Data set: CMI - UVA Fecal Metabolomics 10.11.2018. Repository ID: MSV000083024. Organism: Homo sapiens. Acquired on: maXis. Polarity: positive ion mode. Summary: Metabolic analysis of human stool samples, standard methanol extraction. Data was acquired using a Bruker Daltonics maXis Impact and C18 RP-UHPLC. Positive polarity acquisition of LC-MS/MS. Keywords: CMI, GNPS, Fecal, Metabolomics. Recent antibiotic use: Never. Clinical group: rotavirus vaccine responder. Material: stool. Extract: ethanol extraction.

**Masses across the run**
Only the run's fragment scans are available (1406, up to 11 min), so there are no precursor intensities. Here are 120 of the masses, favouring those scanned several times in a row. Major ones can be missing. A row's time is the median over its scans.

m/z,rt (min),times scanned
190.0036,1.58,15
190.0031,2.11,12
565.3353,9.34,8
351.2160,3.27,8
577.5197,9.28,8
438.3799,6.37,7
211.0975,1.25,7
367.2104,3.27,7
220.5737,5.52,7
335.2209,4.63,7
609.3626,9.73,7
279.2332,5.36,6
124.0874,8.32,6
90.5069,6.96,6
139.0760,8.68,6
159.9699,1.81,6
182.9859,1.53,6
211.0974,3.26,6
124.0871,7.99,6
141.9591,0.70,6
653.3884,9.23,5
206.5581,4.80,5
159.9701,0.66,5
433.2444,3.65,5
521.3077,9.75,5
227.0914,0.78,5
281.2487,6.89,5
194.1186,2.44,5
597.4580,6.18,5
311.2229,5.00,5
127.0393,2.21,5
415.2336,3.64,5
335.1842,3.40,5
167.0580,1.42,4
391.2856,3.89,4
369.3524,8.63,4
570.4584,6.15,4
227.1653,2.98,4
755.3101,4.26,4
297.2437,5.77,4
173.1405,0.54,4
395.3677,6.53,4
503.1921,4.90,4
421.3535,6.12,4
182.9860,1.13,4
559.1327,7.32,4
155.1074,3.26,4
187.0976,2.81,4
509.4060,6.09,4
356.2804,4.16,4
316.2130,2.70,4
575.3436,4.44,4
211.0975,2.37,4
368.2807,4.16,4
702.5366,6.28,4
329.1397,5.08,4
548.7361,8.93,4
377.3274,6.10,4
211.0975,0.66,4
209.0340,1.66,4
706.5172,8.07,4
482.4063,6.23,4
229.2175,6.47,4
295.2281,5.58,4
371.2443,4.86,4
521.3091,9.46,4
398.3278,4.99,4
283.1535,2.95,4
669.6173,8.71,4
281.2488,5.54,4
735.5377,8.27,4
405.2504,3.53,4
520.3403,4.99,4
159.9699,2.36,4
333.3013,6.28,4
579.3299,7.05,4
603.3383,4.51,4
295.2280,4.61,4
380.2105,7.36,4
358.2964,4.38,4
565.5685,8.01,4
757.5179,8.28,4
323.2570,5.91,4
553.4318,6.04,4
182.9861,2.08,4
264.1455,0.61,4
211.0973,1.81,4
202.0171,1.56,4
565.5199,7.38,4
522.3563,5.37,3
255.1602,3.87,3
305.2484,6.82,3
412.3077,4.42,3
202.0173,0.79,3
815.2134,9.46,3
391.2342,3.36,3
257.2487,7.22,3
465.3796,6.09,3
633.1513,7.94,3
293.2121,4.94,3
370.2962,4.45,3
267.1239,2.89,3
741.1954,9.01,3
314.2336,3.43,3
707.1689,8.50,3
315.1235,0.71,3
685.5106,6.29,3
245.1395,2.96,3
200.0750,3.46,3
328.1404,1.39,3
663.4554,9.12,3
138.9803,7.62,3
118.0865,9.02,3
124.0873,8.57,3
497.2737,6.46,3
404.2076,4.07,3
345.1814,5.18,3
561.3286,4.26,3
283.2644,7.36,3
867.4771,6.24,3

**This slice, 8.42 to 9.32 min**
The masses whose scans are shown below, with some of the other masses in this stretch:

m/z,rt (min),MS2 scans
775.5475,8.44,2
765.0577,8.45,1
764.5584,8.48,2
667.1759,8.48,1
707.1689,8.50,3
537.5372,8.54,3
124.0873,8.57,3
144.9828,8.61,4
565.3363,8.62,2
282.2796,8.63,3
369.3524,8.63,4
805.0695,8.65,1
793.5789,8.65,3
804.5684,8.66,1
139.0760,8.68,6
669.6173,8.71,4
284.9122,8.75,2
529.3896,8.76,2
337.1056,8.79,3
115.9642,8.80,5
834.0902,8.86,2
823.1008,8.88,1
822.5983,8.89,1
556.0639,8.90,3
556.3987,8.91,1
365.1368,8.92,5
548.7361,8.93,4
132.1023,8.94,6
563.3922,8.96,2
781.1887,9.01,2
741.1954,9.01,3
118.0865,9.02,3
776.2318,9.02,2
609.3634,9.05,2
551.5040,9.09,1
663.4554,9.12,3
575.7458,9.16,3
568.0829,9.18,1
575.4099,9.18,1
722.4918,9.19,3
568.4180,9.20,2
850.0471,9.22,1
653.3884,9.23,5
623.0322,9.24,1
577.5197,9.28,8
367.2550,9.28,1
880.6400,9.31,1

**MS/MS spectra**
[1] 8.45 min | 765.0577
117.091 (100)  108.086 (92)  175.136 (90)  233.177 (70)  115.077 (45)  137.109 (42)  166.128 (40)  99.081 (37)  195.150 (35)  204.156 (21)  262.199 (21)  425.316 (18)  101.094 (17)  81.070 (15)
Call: By mass alone: 81.070 C6H9+.

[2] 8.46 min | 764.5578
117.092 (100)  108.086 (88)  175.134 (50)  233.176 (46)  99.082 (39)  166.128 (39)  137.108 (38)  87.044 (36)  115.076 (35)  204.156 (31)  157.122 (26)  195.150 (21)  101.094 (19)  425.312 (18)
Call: Tentative composition C44H79NO7P+. A better scan would help confirm this.

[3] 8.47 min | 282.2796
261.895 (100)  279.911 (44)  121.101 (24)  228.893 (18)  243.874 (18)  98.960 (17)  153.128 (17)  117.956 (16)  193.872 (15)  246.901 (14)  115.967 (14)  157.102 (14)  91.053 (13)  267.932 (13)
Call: Tentative composition C18H36NO+. Possibly formed in the source. Much of the strong signal is not assigned to this ion.

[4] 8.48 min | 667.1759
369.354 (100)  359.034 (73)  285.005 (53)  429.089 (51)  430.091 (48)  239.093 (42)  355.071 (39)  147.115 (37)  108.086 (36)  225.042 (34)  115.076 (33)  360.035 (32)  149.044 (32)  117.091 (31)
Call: Reads as siloxane background ion. A better scan would help confirm this.

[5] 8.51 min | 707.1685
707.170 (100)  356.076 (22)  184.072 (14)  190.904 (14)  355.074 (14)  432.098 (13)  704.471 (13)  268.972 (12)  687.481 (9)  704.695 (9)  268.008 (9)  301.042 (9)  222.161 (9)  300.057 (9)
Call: No confident match or formula.

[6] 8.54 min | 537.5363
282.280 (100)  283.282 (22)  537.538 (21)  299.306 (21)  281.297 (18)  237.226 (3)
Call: Likely formula C34H68N2O2 ([M+H]+, ion C34H69N2O2+). A better scan would help confirm this.
Annotated peaks: m/z 281.297 C18H37N2+; m/z 282.280 C18H36NO+; m/z 299.306 C18H39N2O+; m/z 537.538 precursor
Ranked candidates for C34H68N2O2 [M+H]+: N-[2-(hexadecanoylamino)ethyl]hexadecanamide, CCCCCCCCCCCCCCCC(=O)NCCNC(=O)CCCCCCCCCCCCCCC: 22%; 2-hexyl-N-[2-(2-hexyldecanoylamino)ethyl]decanamide, CCCCCCCCC(CCCCCC)C(=O)NCCNC(=O)C(CCCCCC)CCCCCCCC: 4%; something else: 74%

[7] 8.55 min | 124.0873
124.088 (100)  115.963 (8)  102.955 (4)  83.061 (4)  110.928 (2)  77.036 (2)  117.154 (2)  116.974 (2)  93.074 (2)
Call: Tentative composition C6H10N3+.

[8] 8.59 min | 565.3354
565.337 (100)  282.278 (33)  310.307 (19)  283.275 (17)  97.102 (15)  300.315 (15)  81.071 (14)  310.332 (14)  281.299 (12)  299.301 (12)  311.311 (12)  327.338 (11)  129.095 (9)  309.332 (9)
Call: By mass alone: 97.102 C7H13+, 81.071 C6H9+.

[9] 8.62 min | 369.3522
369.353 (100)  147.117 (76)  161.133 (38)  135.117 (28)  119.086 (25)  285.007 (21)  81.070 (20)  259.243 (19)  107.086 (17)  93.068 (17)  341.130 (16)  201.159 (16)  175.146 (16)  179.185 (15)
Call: [M+H-H2O]+ of C27H46O; a weak lead is Cholesterol, CC(C)CCCC(C)C1CCC2C3CC=C4CC(O)CCC4(C)C3CCC12C or something close to it.

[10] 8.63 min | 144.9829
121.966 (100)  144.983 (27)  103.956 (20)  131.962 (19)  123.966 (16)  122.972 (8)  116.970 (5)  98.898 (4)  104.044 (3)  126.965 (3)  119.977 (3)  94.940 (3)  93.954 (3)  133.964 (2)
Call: Reads as inorganic or metal-containing ion. A better scan would help confirm this.

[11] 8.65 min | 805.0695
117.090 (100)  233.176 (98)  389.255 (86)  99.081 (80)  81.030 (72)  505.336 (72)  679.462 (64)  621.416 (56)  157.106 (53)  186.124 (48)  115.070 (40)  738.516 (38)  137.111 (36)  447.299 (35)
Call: By mass alone: 99.081 C6H11O+.

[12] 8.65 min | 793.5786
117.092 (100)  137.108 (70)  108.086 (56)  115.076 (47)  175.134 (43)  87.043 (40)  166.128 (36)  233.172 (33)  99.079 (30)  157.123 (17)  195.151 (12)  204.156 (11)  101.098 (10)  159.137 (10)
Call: By mass alone: 137.108 C8H13N2+, 117.092 C6H13O2+.

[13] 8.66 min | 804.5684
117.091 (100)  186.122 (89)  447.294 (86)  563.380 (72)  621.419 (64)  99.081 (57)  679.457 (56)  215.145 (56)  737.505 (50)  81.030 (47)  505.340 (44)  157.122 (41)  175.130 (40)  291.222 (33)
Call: Unassigned.

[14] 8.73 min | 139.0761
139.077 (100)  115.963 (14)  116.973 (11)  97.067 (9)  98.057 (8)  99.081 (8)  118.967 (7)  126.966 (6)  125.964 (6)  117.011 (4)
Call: Likely formula C8H10O2 ([M+H]+, ion C8H11O2+).

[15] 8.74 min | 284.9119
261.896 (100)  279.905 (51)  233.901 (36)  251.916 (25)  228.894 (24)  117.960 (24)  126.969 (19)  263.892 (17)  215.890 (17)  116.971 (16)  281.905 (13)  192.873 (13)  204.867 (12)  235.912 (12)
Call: Reads as inorganic or metal-containing ion.

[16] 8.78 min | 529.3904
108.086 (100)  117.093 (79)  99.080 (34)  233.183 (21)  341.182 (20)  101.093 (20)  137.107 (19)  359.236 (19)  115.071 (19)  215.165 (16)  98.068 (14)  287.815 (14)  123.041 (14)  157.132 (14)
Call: Tentative composition C33H53O5+. A better scan would help confirm this. Much of the strong signal is not assigned to this ion.

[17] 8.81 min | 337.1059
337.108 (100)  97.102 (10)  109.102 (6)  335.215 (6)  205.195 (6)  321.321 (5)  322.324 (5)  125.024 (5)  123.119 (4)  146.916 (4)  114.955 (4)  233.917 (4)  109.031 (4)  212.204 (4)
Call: Tentative composition C18H18NaO5+.

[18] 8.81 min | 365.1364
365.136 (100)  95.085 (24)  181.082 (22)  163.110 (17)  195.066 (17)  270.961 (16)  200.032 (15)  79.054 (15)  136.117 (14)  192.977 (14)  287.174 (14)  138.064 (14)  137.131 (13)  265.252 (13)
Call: Tentative composition C20H22NaO5+. A better scan would help confirm this.

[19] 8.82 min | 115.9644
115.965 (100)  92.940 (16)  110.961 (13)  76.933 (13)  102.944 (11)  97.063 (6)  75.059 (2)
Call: Reads as inorganic or metal-containing ion.

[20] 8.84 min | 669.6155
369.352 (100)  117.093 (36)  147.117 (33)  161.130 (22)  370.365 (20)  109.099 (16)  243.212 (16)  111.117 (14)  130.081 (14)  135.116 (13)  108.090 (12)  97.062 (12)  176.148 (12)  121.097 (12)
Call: By mass alone: 147.117 C11H15+, 121.097 C4H13N2O2+, 111.117 C8H15+.

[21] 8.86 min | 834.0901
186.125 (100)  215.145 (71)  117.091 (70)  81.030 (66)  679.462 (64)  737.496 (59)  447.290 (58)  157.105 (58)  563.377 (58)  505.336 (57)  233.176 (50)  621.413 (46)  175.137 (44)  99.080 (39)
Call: Unknown.

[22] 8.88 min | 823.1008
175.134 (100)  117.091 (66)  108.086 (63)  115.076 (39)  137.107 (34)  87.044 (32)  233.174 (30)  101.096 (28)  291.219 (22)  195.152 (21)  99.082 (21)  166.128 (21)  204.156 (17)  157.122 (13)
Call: By mass alone: 115.076 C6H11O2+, 87.044 C4H7O2+.

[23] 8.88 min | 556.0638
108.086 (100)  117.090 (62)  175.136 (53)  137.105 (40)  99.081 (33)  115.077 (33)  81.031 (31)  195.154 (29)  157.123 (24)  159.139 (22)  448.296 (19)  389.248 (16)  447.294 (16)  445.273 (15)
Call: Tentative composition C22H18Cl2F6N3O3+. A better scan would help confirm this. Much of the strong signal is not assigned to this ion.

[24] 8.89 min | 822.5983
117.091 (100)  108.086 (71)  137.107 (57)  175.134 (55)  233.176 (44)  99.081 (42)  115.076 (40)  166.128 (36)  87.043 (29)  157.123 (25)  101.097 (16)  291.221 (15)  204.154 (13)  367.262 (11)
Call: By mass alone: 157.123 C9H17O2+, 101.097 C6H13O+.

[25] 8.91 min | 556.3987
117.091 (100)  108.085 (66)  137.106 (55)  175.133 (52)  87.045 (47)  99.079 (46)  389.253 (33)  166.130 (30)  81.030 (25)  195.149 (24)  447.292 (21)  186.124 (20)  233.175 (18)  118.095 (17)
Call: By mass alone: 87.045 C4H7O2+.

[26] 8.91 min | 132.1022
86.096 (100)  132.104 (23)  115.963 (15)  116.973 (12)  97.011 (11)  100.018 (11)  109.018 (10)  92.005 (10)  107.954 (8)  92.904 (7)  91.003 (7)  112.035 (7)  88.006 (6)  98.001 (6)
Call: Likely formula C6H13NO2 ([M+H]+, ion C6H14NO2+). Class: Carboxylic acids and derivatives. A better scan would help confirm this.
Annotated peaks: m/z 86.096 C5H12N+ (loss of CH2O2)

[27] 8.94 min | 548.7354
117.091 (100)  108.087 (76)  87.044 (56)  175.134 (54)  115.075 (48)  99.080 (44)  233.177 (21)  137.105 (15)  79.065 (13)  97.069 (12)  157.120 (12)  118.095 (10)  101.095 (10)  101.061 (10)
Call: By mass alone: 101.061 C5H9O2+, 87.044 C4H7O2+.

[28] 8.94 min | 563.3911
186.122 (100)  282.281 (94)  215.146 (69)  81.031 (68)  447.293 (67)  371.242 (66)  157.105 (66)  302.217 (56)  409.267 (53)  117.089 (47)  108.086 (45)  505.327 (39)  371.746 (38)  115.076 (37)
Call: By mass alone: 115.076 C6H11O2+.

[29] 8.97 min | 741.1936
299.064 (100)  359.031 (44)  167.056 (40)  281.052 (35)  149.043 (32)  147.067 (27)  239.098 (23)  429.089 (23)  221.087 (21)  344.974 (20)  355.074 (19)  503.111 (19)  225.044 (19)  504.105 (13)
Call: Unassigned.

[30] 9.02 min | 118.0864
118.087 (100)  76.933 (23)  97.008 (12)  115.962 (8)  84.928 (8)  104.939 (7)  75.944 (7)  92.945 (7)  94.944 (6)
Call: Tentative composition C5H12NO2+.

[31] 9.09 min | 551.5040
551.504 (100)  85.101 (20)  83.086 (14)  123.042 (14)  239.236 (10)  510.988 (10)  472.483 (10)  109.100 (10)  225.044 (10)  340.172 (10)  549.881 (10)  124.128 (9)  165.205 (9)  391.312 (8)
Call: Tentative composition C35H67O4+. A better scan would help confirm this.

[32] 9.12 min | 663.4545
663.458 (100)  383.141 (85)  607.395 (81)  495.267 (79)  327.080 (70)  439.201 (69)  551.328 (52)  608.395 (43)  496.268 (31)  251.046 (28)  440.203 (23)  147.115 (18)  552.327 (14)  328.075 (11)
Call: [M+H]+ of C42H63O4P, probably Tris(2,4-di-tert-butylphenyl)phosphate, CC(C)(C)c1ccc(OP(=O)(Oc2ccc(C(C)(C)C)cc2C(C)(C)C)Oc2ccc(C(C)(C)C)cc2C(C)(C)C)c(C(C)(C)C)c1. Class: Organic phosphoric acids and derivatives.
Annotated peaks: m/z 383.141 C22H24O4P+; m/z 495.267 C30H40O4P+; m/z 551.328 C34H48O4P+; m/z 607.395 C38H56O4P+ (loss of C4H8); m/z 663.458 precursor
Ranked candidates for C42H63O4P [M+H]+: Tris(2,4-di-tert-butylphenyl)phosphate, CC(C)(C)c1ccc(OP(=O)(Oc2ccc(C(C)(C)C)cc2C(C)(C)C)Oc2ccc(C(C)(C)C)cc2C(C)(C)C)c(C(C)(C)C)c1: 81%; something else: 19%

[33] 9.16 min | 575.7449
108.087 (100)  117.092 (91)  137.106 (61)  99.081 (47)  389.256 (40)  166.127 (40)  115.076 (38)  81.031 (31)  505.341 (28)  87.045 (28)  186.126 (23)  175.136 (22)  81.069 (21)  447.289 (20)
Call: By mass alone: 117.092 C6H13O2+, 115.076 C6H11O2+, 99.081 C6H11O+, 87.045 C4H7O2+.

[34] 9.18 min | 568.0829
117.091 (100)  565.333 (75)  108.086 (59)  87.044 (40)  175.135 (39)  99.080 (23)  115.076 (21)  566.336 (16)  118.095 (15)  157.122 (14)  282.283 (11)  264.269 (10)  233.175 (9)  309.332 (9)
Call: By mass alone: 87.044 C4H7O2+.

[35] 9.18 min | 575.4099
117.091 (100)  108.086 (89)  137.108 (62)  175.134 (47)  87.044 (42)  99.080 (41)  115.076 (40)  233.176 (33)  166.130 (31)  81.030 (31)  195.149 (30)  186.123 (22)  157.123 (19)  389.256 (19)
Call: By mass alone: 157.123 C9H17O2+, 137.108 C8H13N2+, 115.076 C6H11O2+, 87.044 C4H7O2+.

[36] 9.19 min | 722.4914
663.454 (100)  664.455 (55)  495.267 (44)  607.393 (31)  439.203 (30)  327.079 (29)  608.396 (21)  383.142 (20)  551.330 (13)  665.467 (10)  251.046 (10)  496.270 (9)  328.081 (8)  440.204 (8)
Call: Tentative composition C44H69NO5P+.
Annotated peaks: m/z 327.079 C18H16O4P+; m/z 383.142 C22H24O4P+; m/z 439.203 C26H32O4P+; m/z 495.267 C30H40O4P+; m/z 551.330 C34H48O4P+; m/z 607.393 C38H56O4P+; m/z 663.454 C42H64O4P+ (loss of C2H5NO); m/z 664.455 C41H63NO4P+ (loss of C3H6O)

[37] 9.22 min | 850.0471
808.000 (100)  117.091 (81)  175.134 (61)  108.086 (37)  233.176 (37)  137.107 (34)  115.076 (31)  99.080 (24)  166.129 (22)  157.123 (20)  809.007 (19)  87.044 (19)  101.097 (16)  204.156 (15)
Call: Losses from the precursor: C3H6 to 808.000. By mass alone: 157.123 C9H17O2+, 101.097 C6H13O+, 87.044 C4H7O2+.

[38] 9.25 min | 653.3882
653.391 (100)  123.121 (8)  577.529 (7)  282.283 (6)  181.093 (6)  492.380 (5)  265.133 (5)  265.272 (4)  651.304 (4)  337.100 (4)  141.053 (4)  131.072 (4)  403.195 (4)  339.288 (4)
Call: Tentative composition C35H57O11+. A better scan would help confirm this.

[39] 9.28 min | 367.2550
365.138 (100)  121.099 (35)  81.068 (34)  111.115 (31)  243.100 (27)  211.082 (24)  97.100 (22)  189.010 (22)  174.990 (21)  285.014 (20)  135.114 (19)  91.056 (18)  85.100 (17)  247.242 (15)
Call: No confident match or formula.

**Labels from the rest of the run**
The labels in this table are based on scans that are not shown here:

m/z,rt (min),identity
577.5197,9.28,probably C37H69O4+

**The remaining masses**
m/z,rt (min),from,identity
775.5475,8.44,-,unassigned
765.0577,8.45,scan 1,unassigned
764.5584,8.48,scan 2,tentatively C44H79NO7P+
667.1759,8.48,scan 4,probably a siloxane background ion
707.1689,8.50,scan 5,unassigned
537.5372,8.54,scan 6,probably C34H68N2O2 [M+H]+
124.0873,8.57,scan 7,tentatively C6H10N3+
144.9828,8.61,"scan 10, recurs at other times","probably an inorganic or metal-containing ion (perhaps background, or a peak's tail)"
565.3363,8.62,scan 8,unassigned
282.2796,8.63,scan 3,tentatively C18H36NO+ (the spectrum may be mixed)
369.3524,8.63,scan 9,"tentatively Cholesterol or an isomer, C27H46O [M+H-H2O]+"
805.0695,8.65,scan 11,unassigned
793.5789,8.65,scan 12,unassigned
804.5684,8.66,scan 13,unassigned
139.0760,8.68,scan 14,probably C8H10O2 [M+H]+
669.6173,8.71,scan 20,unassigned
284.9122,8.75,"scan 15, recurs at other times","probably an inorganic or metal-containing ion (perhaps background, or a peak's tail)"
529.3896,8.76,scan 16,tentatively C33H53O5+ (the spectrum may be mixed)
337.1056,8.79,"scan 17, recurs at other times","tentatively C18H18NaO5+ (perhaps background, or a peak's tail)"
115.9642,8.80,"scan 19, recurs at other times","probably an inorganic or metal-containing ion (perhaps background, or a peak's tail)"
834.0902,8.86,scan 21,unassigned
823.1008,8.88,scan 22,unassigned
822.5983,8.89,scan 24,unassigned
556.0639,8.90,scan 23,tentatively C22H18Cl2F6N3O3+ (the spectrum may be mixed)
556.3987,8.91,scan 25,unassigned
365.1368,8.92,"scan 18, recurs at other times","tentatively C20H22NaO5+ (perhaps background, or a peak's tail)"
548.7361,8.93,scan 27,unassigned
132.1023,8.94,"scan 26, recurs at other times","probably C6H13NO2 [M+H]+ (perhaps background, or a peak's tail)"
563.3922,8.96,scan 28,unassigned
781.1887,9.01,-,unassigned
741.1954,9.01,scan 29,unassigned
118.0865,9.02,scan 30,tentatively C5H12NO2+
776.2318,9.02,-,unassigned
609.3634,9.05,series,"likely an ethoxylated polymer, one of a series with steps of C2H4O"
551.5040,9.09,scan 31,tentatively C35H67O4+
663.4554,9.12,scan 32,"likely Tris(2,4-di-tert-butylphenyl)phosphate, C42H63O4P [M+H]+, usually a lab contaminant"
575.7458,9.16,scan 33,unassigned
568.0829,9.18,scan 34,unassigned
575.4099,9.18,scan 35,unassigned
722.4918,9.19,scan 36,tentatively C44H69NO5P+
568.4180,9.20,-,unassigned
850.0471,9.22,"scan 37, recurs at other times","unassigned (perhaps background, or a peak's tail)"
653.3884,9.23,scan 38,"tentatively C35H57O11+, in a PEG-type series, so probably a contaminant"
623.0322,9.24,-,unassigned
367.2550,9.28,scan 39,unassigned
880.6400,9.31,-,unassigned